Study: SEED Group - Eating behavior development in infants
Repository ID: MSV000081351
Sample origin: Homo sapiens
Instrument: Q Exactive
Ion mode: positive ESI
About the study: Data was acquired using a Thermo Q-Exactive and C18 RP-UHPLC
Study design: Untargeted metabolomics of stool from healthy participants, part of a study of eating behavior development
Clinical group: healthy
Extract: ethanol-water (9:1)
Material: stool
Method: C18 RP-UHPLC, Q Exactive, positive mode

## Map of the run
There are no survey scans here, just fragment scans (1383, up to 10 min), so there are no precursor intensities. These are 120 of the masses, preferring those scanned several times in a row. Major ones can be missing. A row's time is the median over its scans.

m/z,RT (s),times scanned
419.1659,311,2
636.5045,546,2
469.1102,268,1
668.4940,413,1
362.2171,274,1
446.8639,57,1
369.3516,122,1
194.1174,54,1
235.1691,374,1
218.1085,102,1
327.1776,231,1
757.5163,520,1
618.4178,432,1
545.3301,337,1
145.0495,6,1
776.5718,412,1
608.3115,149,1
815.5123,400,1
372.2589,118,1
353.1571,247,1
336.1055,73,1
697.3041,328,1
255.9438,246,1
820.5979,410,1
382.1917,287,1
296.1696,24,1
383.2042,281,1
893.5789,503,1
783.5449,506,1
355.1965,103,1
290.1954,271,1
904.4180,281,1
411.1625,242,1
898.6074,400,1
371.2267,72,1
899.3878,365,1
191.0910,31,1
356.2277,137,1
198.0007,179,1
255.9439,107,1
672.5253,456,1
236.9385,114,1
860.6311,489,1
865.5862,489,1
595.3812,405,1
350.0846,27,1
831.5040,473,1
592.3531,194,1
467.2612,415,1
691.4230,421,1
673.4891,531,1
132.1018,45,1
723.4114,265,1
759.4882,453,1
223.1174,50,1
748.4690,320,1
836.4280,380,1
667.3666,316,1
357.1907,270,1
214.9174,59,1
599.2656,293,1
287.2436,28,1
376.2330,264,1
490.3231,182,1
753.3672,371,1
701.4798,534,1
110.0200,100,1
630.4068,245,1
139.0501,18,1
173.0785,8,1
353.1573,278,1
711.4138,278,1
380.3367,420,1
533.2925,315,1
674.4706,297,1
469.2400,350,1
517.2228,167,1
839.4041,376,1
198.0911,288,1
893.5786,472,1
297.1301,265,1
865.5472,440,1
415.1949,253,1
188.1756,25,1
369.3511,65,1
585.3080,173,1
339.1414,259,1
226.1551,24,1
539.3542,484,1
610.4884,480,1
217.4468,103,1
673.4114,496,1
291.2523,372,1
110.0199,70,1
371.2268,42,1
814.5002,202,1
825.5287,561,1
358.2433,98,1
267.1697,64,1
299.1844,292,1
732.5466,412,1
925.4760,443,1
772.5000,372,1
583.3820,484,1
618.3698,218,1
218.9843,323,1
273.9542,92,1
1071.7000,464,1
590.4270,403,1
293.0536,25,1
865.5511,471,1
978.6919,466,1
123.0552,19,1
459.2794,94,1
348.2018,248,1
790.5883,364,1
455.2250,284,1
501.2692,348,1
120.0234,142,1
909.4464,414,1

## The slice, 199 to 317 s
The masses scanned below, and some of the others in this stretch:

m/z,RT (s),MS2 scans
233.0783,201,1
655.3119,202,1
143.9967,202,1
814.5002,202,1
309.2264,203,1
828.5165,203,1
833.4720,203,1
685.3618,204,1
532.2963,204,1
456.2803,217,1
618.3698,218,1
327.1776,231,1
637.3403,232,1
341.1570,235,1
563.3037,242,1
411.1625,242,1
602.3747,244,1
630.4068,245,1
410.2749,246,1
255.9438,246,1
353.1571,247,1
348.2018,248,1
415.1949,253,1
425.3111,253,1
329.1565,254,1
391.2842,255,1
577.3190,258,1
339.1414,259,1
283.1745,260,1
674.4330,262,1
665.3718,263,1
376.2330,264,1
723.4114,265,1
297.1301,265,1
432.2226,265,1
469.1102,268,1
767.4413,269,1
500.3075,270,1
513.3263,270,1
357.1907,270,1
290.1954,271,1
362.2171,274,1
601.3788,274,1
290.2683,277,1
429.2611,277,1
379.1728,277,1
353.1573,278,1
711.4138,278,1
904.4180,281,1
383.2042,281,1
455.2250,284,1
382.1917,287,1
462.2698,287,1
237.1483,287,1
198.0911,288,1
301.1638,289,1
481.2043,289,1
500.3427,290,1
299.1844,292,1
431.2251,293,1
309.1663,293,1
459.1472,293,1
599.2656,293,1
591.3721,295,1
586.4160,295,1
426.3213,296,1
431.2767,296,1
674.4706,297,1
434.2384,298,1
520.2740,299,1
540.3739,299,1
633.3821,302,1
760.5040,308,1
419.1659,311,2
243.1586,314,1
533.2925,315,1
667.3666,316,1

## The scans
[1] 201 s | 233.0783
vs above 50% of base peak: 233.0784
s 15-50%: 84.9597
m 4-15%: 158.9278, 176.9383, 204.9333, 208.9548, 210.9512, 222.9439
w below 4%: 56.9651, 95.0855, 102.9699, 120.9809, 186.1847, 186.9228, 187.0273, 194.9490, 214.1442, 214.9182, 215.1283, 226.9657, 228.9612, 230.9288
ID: Reads as inorganic or metal-containing ion.

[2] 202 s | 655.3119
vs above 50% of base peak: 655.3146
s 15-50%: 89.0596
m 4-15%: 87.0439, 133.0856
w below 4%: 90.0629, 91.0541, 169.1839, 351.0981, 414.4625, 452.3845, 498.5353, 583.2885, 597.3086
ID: Ion formula probably C37H43N4O7+. The call may need more than this one scan.
Peak assignments: 87.0439: C4H7O2+; 91.0541: C7H7+; 351.0981: C19H15N2O5+; 655.3146: C37H43N4O7+ (precursor)

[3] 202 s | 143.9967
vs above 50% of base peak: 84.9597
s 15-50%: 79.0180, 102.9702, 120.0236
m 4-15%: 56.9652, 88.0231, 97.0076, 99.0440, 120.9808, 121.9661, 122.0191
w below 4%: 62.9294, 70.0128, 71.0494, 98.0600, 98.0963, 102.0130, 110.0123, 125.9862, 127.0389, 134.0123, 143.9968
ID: Reads as inorganic or metal-containing ion.

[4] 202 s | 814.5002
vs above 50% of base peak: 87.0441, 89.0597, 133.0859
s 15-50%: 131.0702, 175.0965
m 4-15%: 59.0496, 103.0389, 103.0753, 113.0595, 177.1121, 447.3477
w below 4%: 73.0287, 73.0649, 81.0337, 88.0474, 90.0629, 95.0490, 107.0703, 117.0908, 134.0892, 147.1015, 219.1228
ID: C35H76NO19+; most likely C35H72O19 as [M+NH4]+. No structure assigned. A better scan would help confirm this.
Ranked candidates for C35H72O19 [M+NH4]+: OCCOCCOCCOCCOCCOCCOCCOCCOCCOCCOCCOCCOCCOCCOCCOCCOCC(O)CO (in silico), p=0.06; OCCOCCOCCOCCOCC(COCCOCCOCCO)(COCCOCCOCCOCCO)COCCOCCOCCOCCO, p=0.04; not listed, p=0.90
Peak assignments: 59.0496: C3H7O+; 87.0441: C4H7O2+; 89.0597: C4H9O2+; 103.0389: C4H7O3+; 103.0753: C5H11O2+; 113.0595: C6H9O2+; 131.0702: C6H11O3+; 175.0965: C8H15O4+; 177.1121: C8H17O4+; 447.3477: C28H47O4+

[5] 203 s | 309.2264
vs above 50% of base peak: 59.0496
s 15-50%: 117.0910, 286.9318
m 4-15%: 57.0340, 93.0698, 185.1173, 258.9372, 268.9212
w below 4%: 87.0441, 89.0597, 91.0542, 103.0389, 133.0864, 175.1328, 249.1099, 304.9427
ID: C15H33O6+; most likely C15H32O6 as [M+H]+. No structure assigned. Likely class: Organooxygen compounds.
Ranked candidates for C15H32O6 [M+H]+: PPG (5), CC(O)COC(C)COC(C)COC(C)COC(C)CO, p=0.26; not listed, p=0.74
Peak assignments: 57.0340: C3H5O+; 59.0496: C3H7O+; 93.0698: C7H9+; 117.0910: C6H13O2+

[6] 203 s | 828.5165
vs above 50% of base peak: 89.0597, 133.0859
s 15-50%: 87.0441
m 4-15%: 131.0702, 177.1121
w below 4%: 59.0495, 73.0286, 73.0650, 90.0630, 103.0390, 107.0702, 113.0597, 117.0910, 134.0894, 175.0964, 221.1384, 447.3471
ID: [M+NH4]+ of C36H74O19, probably OCCOCCOCCOCCOCCOCCOCCOCCOCCOCCOCCOCCOCCOCCOCCOCCOCCOCCO. Likely class: Organooxygen compounds.
Ranked candidates for C36H74O19 [M+NH4]+: OCCOCCOCCOCCOCCOCCOCCOCCOCCOCCOCCOCCOCCOCCOCCOCCOCCOCCO, p=0.70; not listed, p=0.30
Peak assignments: 87.0441: C4H7O2+; 89.0597: C4H9O2+ from *CCOCCO; 131.0702: C6H11O3+; 177.1121: C8H17O4+ from *CCOCCOCCOCCO

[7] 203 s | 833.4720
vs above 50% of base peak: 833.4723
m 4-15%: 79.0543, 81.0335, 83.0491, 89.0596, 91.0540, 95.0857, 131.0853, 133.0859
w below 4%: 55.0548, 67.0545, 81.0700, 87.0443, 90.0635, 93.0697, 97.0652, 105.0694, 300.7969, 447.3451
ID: Appears at about the same time as scan 6, and together they fit one molecule, C36H74O19, as [M+NH4]+ there and [M+Na]+ here. Tentatively OCCOCCOCCOCCOCCOCCOCCOCCOCCOCCOCCOCCOCCOCCOCCOCCOCCOCCO (C36H74O19, [M+Na]+). Likely class: Organooxygen compounds. Another ion of the same compound would help confirm this.
Peak assignments: 55.0548: C4H7+; 67.0545: C5H7+; 79.0543: C6H7+; 81.0335: C5H5O+; 81.0700: C6H9+; 83.0491: C5H7O+; 87.0443: C4H7O2+; 89.0596: C4H9O2+; 91.0540: C7H7+; 93.0697: C7H9+; 95.0857: C7H11+; 97.0652: C6H9O+; 105.0694: C8H9+; 131.0853: C10H11+; 833.4723: C36H74NaO19+ (precursor)

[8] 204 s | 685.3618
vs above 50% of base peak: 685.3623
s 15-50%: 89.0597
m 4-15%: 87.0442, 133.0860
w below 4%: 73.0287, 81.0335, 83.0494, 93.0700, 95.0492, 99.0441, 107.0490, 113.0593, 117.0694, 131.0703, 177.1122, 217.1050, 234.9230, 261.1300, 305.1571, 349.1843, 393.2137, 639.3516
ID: C29H58NaO16+; most likely C29H58O16 as [M+Na]+. No structure assigned. Another ion of the same compound would help confirm this.
Peak assignments: 73.0287: C3H5O2+; 81.0335: C5H5O+; 83.0494: C5H7O+; 87.0442: C4H7O2+; 89.0597: C4H9O2+; 95.0492: C6H7O+; 99.0441: C5H7O2+; 177.1122: C8H17O4+; 217.1050: C8H18NaO5+; 261.1300: C10H22NaO6+; 305.1571: C12H26NaO7+; 349.1843: C14H30NaO8+; 685.3623: C29H58NaO16+ (precursor)

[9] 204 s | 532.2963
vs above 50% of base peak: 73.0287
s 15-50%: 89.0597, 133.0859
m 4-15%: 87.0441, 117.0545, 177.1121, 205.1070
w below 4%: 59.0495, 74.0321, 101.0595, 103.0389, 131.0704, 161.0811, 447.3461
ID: C22H46NO13+; most likely C22H42O13 as [M+NH4]+. No structure assigned. Likely class: Carboxylic acids and derivatives.
Ranked candidates for C22H42O13 [M+NH4]+: O=C(O)CCOCCOCCOCCOCCOCCOCCOCCOCCOCCC(=O)O, p=0.18; O=COCCOCCOCCOCCOCCOCCOCCOCCOCCOCCOC=O (in silico), p=0.09; O=CC(=O)OCCOCCOCCOCCOCCOCCOCCOCCOCCOCCO (in silico), p=0.03; not listed, p=0.70
Peak assignments: 73.0287: C3H5O2+; 87.0441: C4H7O2+; 89.0597: C4H9O2+; 117.0545: C5H9O3+; 177.1121: C8H17O4+; 205.1070: C9H17O5+

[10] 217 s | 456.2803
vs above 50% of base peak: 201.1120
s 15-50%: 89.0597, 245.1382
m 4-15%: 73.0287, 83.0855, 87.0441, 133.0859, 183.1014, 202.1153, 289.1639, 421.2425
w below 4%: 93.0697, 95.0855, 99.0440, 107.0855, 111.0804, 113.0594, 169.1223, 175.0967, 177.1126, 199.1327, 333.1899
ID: C20H42NO10+; most likely C20H38O10 as [M+NH4]+. No structure assigned.
Ranked candidates for C20H38O10 [M+NH4]+: O=C(O)CCCCCCC(=O)OCCOCCOCCOCCOCCOCCO (in silico), p=0.18; not listed, p=0.82
Peak assignments: 73.0287: C3H5O2+; 83.0855: C6H11+; 87.0441: C4H7O2+; 89.0597: C4H9O2+; 183.1014: C10H15O3+; 201.1120: C10H17O4+; 245.1382: C12H21O5+; 421.2425: C20H37O9+ (loss of H2O + NH3)

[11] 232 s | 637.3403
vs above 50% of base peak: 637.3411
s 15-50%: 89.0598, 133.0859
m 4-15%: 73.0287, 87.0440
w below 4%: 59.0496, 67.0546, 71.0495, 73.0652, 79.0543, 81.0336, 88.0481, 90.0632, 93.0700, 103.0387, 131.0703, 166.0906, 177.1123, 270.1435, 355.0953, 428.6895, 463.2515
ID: C28H54NaO14+; most likely C28H54O14 as [M+Na]+. No structure assigned. Another ion of the same compound would help confirm this.
Peak assignments: 73.0287: C3H5O2+; 73.0652: C4H9O+; 79.0543: C6H7+; 87.0440: C4H7O2+; 89.0598: C4H9O2+; 103.0387: C4H7O3+; 177.1123: C8H17O4+; 463.2515: C20H40NaO10+; 637.3411: C28H54NaO14+ (precursor)

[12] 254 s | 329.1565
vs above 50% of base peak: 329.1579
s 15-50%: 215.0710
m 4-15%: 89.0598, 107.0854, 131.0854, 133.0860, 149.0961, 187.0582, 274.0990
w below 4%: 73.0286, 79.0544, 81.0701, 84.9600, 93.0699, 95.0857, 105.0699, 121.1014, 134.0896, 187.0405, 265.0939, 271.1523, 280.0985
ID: Low-mass fragments fit 149.0961 C10H13O+, 131.0854 C10H11+, 121.1014 C9H13+, 107.0854 C8H11+, 105.0699 C8H9+, 95.0857 C7H11+, 93.0699 C7H9+, 89.0598 C4H9O2+, 81.0701 C6H9+, 79.0544 C6H7+, 73.0286 C3H5O2+. Often a marker: 89.0598 (polyethylene glycol unit); isomers are possible.

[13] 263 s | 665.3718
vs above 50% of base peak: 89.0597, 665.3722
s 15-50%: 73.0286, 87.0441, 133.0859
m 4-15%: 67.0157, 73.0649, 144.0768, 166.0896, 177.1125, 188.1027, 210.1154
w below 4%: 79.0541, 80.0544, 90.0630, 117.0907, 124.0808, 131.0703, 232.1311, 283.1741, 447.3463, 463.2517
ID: C30H58NaO14+; most likely C30H58O14 as [M+Na]+. No structure assigned. Another ion of the same compound would help confirm this.
Peak assignments: 67.0157: C2H4NaO+; 73.0286: C3H5O2+; 73.0649: C4H9O+; 79.0541: C6H7+; 87.0441: C4H7O2+; 89.0597: C4H9O2+; 117.0907: C6H13O2+; 131.0703: C6H11O3+; 177.1125: C8H17O4+; 447.3463: C28H47O4+; 665.3722: C30H58NaO14+ (precursor)

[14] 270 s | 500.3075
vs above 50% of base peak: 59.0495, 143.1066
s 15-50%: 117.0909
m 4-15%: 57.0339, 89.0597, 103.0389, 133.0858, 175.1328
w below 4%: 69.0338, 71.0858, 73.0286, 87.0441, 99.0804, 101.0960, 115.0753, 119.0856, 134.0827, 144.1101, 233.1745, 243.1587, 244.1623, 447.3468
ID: Tentatively CCCCCC(=O)OCCOCCOCCOCCOCCOCCOCCOCC(=O)O (C22H42O11, [M+NH4]+). Likely class: Carboxylic acids and derivatives.
Ranked candidates for C22H42O11 [M+NH4]+: CCCCCC(=O)OCCOCCOCCOCCOCCOCCOCCOCC(=O)O, p=0.52; not listed, p=0.48
Peak assignments: 57.0339: C3H5O+; 59.0495: C3H7O+; 89.0597: C4H9O2+; 103.0389: C4H7O3+; 117.0909: C6H13O2+; 143.1066: C8H15O2+; 175.1328: C9H19O3+

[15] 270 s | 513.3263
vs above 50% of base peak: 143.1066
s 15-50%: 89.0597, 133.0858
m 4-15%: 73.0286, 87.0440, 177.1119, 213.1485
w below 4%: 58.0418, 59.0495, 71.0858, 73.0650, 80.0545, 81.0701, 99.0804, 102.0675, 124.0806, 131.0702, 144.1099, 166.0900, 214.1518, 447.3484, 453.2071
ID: Tentatively CCCCCC(=O)OCCOCCOCCOCCOCCOCCOCCOCCOCCO (C24H48O11, [M+H]+).
Ranked candidates for C24H48O11 [M+H]+: CCCCCC(=O)OCCOCCOCCOCCOCCOCCOCCOCCOCCO, p=0.55; not listed, p=0.45
Peak assignments: 73.0286: C3H5O2+; 87.0440: C4H7O2+; 89.0597: C4H9O2+; 143.1066: C8H15O2+; 177.1119: C8H17O4+; 213.1485: C12H21O3+

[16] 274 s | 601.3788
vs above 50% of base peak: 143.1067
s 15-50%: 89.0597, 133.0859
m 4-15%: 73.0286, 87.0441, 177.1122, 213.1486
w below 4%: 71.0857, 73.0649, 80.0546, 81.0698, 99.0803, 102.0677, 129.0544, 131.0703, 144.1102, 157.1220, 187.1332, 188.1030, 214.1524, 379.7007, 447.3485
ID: Ion formula probably C28H57O13+.
Peak assignments: 73.0286: C3H5O2+; 87.0441: C4H7O2+; 89.0597: C4H9O2+; 143.1067: C8H15O2+; 177.1122: C8H17O4+; 213.1486: C12H21O3+

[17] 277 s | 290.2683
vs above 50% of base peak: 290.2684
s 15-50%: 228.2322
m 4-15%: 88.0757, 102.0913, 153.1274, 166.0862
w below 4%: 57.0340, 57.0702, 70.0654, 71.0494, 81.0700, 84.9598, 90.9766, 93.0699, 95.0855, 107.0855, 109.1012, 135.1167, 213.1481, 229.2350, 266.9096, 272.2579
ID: Ion formula C16H36NO3+; adduct and structure open. Likely class: Organonitrogen compounds.
Peak assignments: 57.0702: C4H9+; 70.0654: C4H8N+; 71.0494: C4H7O+; 88.0757: C4H10NO+; 95.0855: C7H11+; 102.0913: C5H12NO+; 135.1167: C10H15+; 153.1274: C10H17O+; 228.2322: C14H30NO+ (loss of C2H6O2); 272.2579: C16H34NO2+ (loss of H2O); 290.2684: C16H36NO3+ (precursor)

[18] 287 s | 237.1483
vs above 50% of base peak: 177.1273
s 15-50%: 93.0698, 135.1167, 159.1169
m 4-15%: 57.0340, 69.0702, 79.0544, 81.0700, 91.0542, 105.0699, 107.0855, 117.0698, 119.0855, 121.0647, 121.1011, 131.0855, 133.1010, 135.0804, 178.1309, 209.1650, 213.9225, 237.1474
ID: Ion formula C14H21O3+; adduct and structure open.
Peak assignments: 57.0340: C3H5O+; 69.0702: C5H9+; 79.0544: C6H7+; 81.0700: C6H9+; 91.0542: C7H7+; 93.0698: C7H9+; 105.0699: C8H9+; 107.0855: C8H11+; 117.0698: C9H9+; 119.0855: C9H11+; 121.0647: C8H9O+; 121.1011: C9H13+; 131.0855: C10H11+; 135.0804: C9H11O+; 135.1167: C10H15+; 159.1169: C12H15+ (loss of C2H6O3); 177.1273: C12H17O+ (loss of C2H4O2); 237.1474: C14H21O3+ (precursor)

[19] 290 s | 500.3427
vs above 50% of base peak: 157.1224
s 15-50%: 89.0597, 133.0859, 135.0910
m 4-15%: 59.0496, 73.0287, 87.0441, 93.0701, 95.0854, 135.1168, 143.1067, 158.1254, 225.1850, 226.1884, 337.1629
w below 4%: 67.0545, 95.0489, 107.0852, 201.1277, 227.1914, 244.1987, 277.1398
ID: C23H50NO10+; most likely C23H46O10 as [M+NH4]+. No structure assigned.
Ranked candidates for C23H46O10 [M+NH4]+: CCCCCCC(=O)OCCOCCOCCOCCOCCOCCOCCOCCO, p=0.43; not listed, p=0.57
Peak assignments: 59.0496: C3H7O+; 73.0287: C3H5O2+; 87.0441: C4H7O2+; 89.0597: C4H9O2+; 93.0701: C7H9+; 95.0854: C7H11+; 135.1168: C10H15+; 143.1067: C8H15O2+; 157.1224: C9H17O2+; 225.1850: C14H25O2+

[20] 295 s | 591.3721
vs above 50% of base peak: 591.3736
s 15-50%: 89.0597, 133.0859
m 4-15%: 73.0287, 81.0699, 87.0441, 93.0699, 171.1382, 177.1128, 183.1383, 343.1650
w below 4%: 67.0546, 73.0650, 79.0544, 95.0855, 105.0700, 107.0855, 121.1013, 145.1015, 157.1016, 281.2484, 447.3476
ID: C28H56NaO11+; most likely C28H56O11 as [M+Na]+. No structure assigned. Likely class: Fatty Acyls. Another ion of the same compound would help confirm this.
Peak assignments: 67.0546: C5H7+; 73.0287: C3H5O2+; 73.0650: C4H9O+; 79.0544: C6H7+; 81.0699: C6H9+; 87.0441: C4H7O2+; 89.0597: C4H9O2+; 93.0699: C7H9+; 95.0855: C7H11+; 105.0700: C8H9+; 107.0855: C8H11+; 121.1013: C9H13+; 145.1015: C11H13+; 157.1016: C12H13+; 171.1382: C10H19O2+; 177.1128: C8H17O4+; 183.1383: C11H19O2+; 281.2484: C18H33O2+; 591.3736: C28H56NaO11+ (precursor)

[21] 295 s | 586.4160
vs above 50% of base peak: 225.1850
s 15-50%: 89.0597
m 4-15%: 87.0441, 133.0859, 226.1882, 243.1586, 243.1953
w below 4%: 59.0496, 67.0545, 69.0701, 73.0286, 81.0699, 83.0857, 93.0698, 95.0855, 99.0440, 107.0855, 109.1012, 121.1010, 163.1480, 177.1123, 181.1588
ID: Comes out with scan 20, and together they fit one molecule, C28H56O11, as [M+Na]+ there and [M+NH4]+ here. The ion is then C28H60NO11+.
Peak assignments: 87.0441: C4H7O2+; 89.0597: C4H9O2+; 225.1850: C14H25O2+; 243.1586: C13H23O4+; 243.1953: C14H27O3+

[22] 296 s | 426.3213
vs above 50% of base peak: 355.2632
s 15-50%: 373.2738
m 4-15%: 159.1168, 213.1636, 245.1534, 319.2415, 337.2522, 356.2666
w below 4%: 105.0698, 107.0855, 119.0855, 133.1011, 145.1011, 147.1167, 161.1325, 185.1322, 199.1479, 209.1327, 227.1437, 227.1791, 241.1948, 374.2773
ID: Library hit: cholic acid; C24H40O5; [M+NH4]+; CC(CCC(=O)O)C1CCC2C3C(O)CC4CC(O)CCC4(C)C3CC(O)C12C. A positional isomer or stereoisomer could give the same spectrum.
Peak assignments: 105.0698: C8H9+; 107.0855: C8H11+; 119.0855: C9H11+; 145.1011: C11H13+; 147.1167: C11H15+; 159.1168: C12H15+; 161.1325: C12H17+; 185.1322: C14H17+; 199.1479: C15H19+; 209.1327: C16H17+; 213.1636: C16H21+; 227.1437: C16H19O+; 227.1791: C17H23+; 337.2522: C24H33O+; 355.2632: C24H35O2+; 373.2738: C24H37O3+ (loss of 2 H2O + NH3)

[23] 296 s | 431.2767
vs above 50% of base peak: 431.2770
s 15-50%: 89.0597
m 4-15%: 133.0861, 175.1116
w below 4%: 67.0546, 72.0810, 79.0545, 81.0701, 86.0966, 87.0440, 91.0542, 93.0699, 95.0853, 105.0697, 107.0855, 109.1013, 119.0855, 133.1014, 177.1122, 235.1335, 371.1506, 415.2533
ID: Comes out with scan 22, and the two masses fit one molecule, C24H40O5, as [M+NH4]+ there and [M+Na]+ here. So this ion is probably C24H40NaO5+.
Peak assignments: 67.0546: C5H7+; 79.0545: C6H7+; 81.0701: C6H9+; 87.0440: C4H7O2+; 91.0542: C7H7+; 93.0699: C7H9+; 95.0853: C7H11+; 105.0697: C8H9+; 107.0855: C8H11+; 109.1013: C8H13+; 119.0855: C9H11+; 175.1116: C12H15O+; 235.1335: C14H19O3+; 431.2770: C24H40NaO5+ (precursor)

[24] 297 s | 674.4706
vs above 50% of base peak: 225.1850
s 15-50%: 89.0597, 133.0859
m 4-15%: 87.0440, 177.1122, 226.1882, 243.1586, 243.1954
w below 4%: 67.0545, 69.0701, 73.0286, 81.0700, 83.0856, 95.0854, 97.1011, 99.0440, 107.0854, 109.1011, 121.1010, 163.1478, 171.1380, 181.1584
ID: C32H68NO13+; most likely C32H64O13 as [M+NH4]+. No structure assigned.
Ranked candidates for C32H64O13 [M+NH4]+: O=C(CCCCCCCCCCCO)OCCOCCOCCOCCOCCOCCOCCOCCOCCOCCO (in silico), p=0.12; O=C(O)CCCCCCCCCCCOCCOCCOCCOCCOCCOCCOCCOCCOCCOCCO (in silico), p=0.03; not listed, p=0.85
Peak assignments: 87.0440: C4H7O2+; 89.0597: C4H9O2+; 177.1122: C8H17O4+; 225.1850: C14H25O2+; 243.1586: C13H23O4+; 243.1954: C14H27O3+

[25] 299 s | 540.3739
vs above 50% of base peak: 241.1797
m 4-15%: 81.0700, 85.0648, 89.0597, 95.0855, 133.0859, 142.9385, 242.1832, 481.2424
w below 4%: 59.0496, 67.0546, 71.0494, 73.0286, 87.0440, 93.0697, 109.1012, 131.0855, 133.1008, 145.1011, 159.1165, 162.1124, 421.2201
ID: C26H54NO10+; most likely C26H50O10 as [M+NH4]+. No structure assigned.
Peak assignments: 81.0700: C6H9+; 85.0648: C5H9O+; 89.0597: C4H9O2+; 95.0855: C7H11+; 241.1797: C14H25O3+

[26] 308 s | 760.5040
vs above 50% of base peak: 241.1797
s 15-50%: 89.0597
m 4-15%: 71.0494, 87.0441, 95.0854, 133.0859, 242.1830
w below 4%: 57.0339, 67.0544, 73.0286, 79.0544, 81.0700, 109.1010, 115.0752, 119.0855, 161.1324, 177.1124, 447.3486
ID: C36H74NO15+; most likely C36H70O15 as [M+NH4]+. No structure assigned.
Peak assignments: 71.0494: C4H7O+; 87.0441: C4H7O2+; 89.0597: C4H9O2+; 95.0854: C7H11+; 241.1797: C14H25O3+

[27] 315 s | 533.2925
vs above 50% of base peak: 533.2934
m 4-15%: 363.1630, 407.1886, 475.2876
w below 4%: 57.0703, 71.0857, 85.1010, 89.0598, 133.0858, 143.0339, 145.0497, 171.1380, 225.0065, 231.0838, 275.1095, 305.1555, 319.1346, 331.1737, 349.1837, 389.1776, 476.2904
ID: C24H46NaO11+; most likely C24H46O11 as [M+Na]+. No structure assigned.
Ranked candidates for C24H46O11 [M+Na]+: CCCCCCCC(=O)OCCOCCOCCOCCOCCOCCOCCOCC(=O)O, p=0.42; CCCCC(CC)C(=O)OCCOCCOCCOCCOCCOCCOCCOCC(=O)O, p=0.28; not listed, p=0.30
Peak assignments: 57.0703: C4H9+; 71.0857: C5H11+; 85.1010: C6H13+; 89.0598: C4H9O2+; 143.0339: C6H7O4+; 145.0497: C6H9O4+; 171.1380: C10H19O2+; 231.0838: C8H16NaO6+; 275.1095: C10H20NaO7+; 331.1737: C14H28NaO7+; 349.1837: C14H30NaO8+; 363.1630: C14H28NaO9+; 389.1776: C16H30NaO9+; 407.1886: C16H32NaO10+; 475.2876: C22H44NaO9+ (loss of C2H2O2); 533.2934: C24H46NaO11+ (precursor)

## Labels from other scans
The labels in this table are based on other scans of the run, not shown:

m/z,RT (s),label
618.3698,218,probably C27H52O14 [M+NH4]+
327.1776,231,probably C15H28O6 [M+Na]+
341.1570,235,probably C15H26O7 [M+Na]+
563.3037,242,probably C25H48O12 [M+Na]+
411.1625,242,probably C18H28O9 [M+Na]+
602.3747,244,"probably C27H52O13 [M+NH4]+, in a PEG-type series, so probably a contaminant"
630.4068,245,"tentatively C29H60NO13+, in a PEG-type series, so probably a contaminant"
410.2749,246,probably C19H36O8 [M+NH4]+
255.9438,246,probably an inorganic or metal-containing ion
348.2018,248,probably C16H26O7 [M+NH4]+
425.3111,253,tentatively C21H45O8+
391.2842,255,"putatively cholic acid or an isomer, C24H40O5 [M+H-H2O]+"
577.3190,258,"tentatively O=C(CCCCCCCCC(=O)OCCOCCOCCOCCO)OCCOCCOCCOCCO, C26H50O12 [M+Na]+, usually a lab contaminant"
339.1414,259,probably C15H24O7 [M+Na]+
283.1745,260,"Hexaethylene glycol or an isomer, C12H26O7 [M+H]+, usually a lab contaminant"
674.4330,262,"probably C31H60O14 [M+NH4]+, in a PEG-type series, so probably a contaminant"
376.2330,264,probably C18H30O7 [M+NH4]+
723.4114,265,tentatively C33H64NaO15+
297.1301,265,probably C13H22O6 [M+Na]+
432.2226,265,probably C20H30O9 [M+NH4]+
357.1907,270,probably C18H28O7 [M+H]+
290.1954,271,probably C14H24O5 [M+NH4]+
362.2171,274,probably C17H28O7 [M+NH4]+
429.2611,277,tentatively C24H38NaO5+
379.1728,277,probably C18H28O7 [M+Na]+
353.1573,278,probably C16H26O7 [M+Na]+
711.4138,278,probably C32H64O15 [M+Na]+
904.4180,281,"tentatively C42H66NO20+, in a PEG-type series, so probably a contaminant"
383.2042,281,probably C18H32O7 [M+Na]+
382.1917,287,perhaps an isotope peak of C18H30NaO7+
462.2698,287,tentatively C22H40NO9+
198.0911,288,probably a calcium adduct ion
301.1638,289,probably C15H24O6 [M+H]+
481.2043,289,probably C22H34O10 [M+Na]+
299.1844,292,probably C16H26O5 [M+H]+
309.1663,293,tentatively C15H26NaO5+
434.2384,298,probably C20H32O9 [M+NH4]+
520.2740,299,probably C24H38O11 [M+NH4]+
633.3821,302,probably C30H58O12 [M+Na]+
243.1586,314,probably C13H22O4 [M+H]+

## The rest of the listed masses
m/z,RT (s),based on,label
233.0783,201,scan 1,probably an inorganic or metal-containing ion
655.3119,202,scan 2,tentatively C37H43N4O7+
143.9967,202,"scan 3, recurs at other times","probably an inorganic or metal-containing ion (perhaps background, or a peak's tail)"
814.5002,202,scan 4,probably C35H72O19 [M+NH4]+
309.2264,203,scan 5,probably C15H32O6 [M+H]+
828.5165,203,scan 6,"likely OCCOCCOCCOCCOCCOCCOCCOCCOCCOCCOCCOCCOCCOCCOCCOCCOCCOCCO, C36H74O19 [M+NH4]+, usually a lab contaminant"
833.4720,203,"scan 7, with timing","probably [M+Na]+ of the molecule that gives 828.5165 (C36H74O19), usually a lab contaminant"
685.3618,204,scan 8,probably C29H58O16 [M+Na]+
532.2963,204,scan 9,probably C22H42O13 [M+NH4]+
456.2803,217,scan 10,"probably C20H38O10 [M+NH4]+, in a PEG-type series, so probably a contaminant"
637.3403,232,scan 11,probably C28H54O14 [M+Na]+
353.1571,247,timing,probably [M+Na]+ of the molecule that gives 348.2018 (C16H26O7)
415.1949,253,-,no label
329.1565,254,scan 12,no label
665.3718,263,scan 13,probably C30H58O14 [M+Na]+
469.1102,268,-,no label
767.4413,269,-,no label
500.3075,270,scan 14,"tentatively CCCCCC(=O)OCCOCCOCCOCCOCCOCCOCCOCC(=O)O, C22H42O11 [M+NH4]+, usually a lab contaminant"
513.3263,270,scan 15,"tentatively CCCCCC(=O)OCCOCCOCCOCCOCCOCCOCCOCCOCCO, C24H48O11 [M+H]+, usually a lab contaminant"
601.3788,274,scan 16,tentatively C28H57O13+
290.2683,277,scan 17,C16H36NO3+
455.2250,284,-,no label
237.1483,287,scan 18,C14H21O3+
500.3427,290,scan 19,probably C23H46O10 [M+NH4]+
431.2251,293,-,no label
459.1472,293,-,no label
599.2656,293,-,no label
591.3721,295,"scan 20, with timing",probably [M+Na]+ of the molecule that gives 586.4160 (C28H56O11)
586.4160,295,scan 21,probably C28H56O11 [M+NH4]+
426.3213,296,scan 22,"putatively cholic acid, C24H40O5 [M+NH4]+"
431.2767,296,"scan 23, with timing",probably [M+Na]+ of the molecule that gives 426.3213 (putatively cholic acid)
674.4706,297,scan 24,probably C32H64O13 [M+NH4]+
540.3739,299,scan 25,probably C26H50O10 [M+NH4]+
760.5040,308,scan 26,probably C36H70O15 [M+NH4]+
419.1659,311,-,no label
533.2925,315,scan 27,probably C24H46O11 [M+Na]+
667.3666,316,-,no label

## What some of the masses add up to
- At 203 s, 2 masses probably come from one molecule, likely OCCOCCOCCOCCOCCOCCOCCOCCOCCOCCOCCOCCOCCOCCOCCOCCOCCOCCO (C36H74O19), usually a lab contaminant: 828.5165 [M+NH4]+ and 833.4720 [M+Na]+.
- At 248 s, 2 masses probably come from one molecule, C16H26O7: 348.2018 [M+NH4]+ and 353.1571 [M+Na]+.
- At 295 s, 2 masses probably come from one molecule, C28H56O11: 586.4160 [M+NH4]+ and 591.3721 [M+Na]+.
- At 296 s, 2 masses probably come from one molecule, putatively cholic acid (C24H40O5): 426.3213 [M+NH4]+ and 431.2767 [M+Na]+.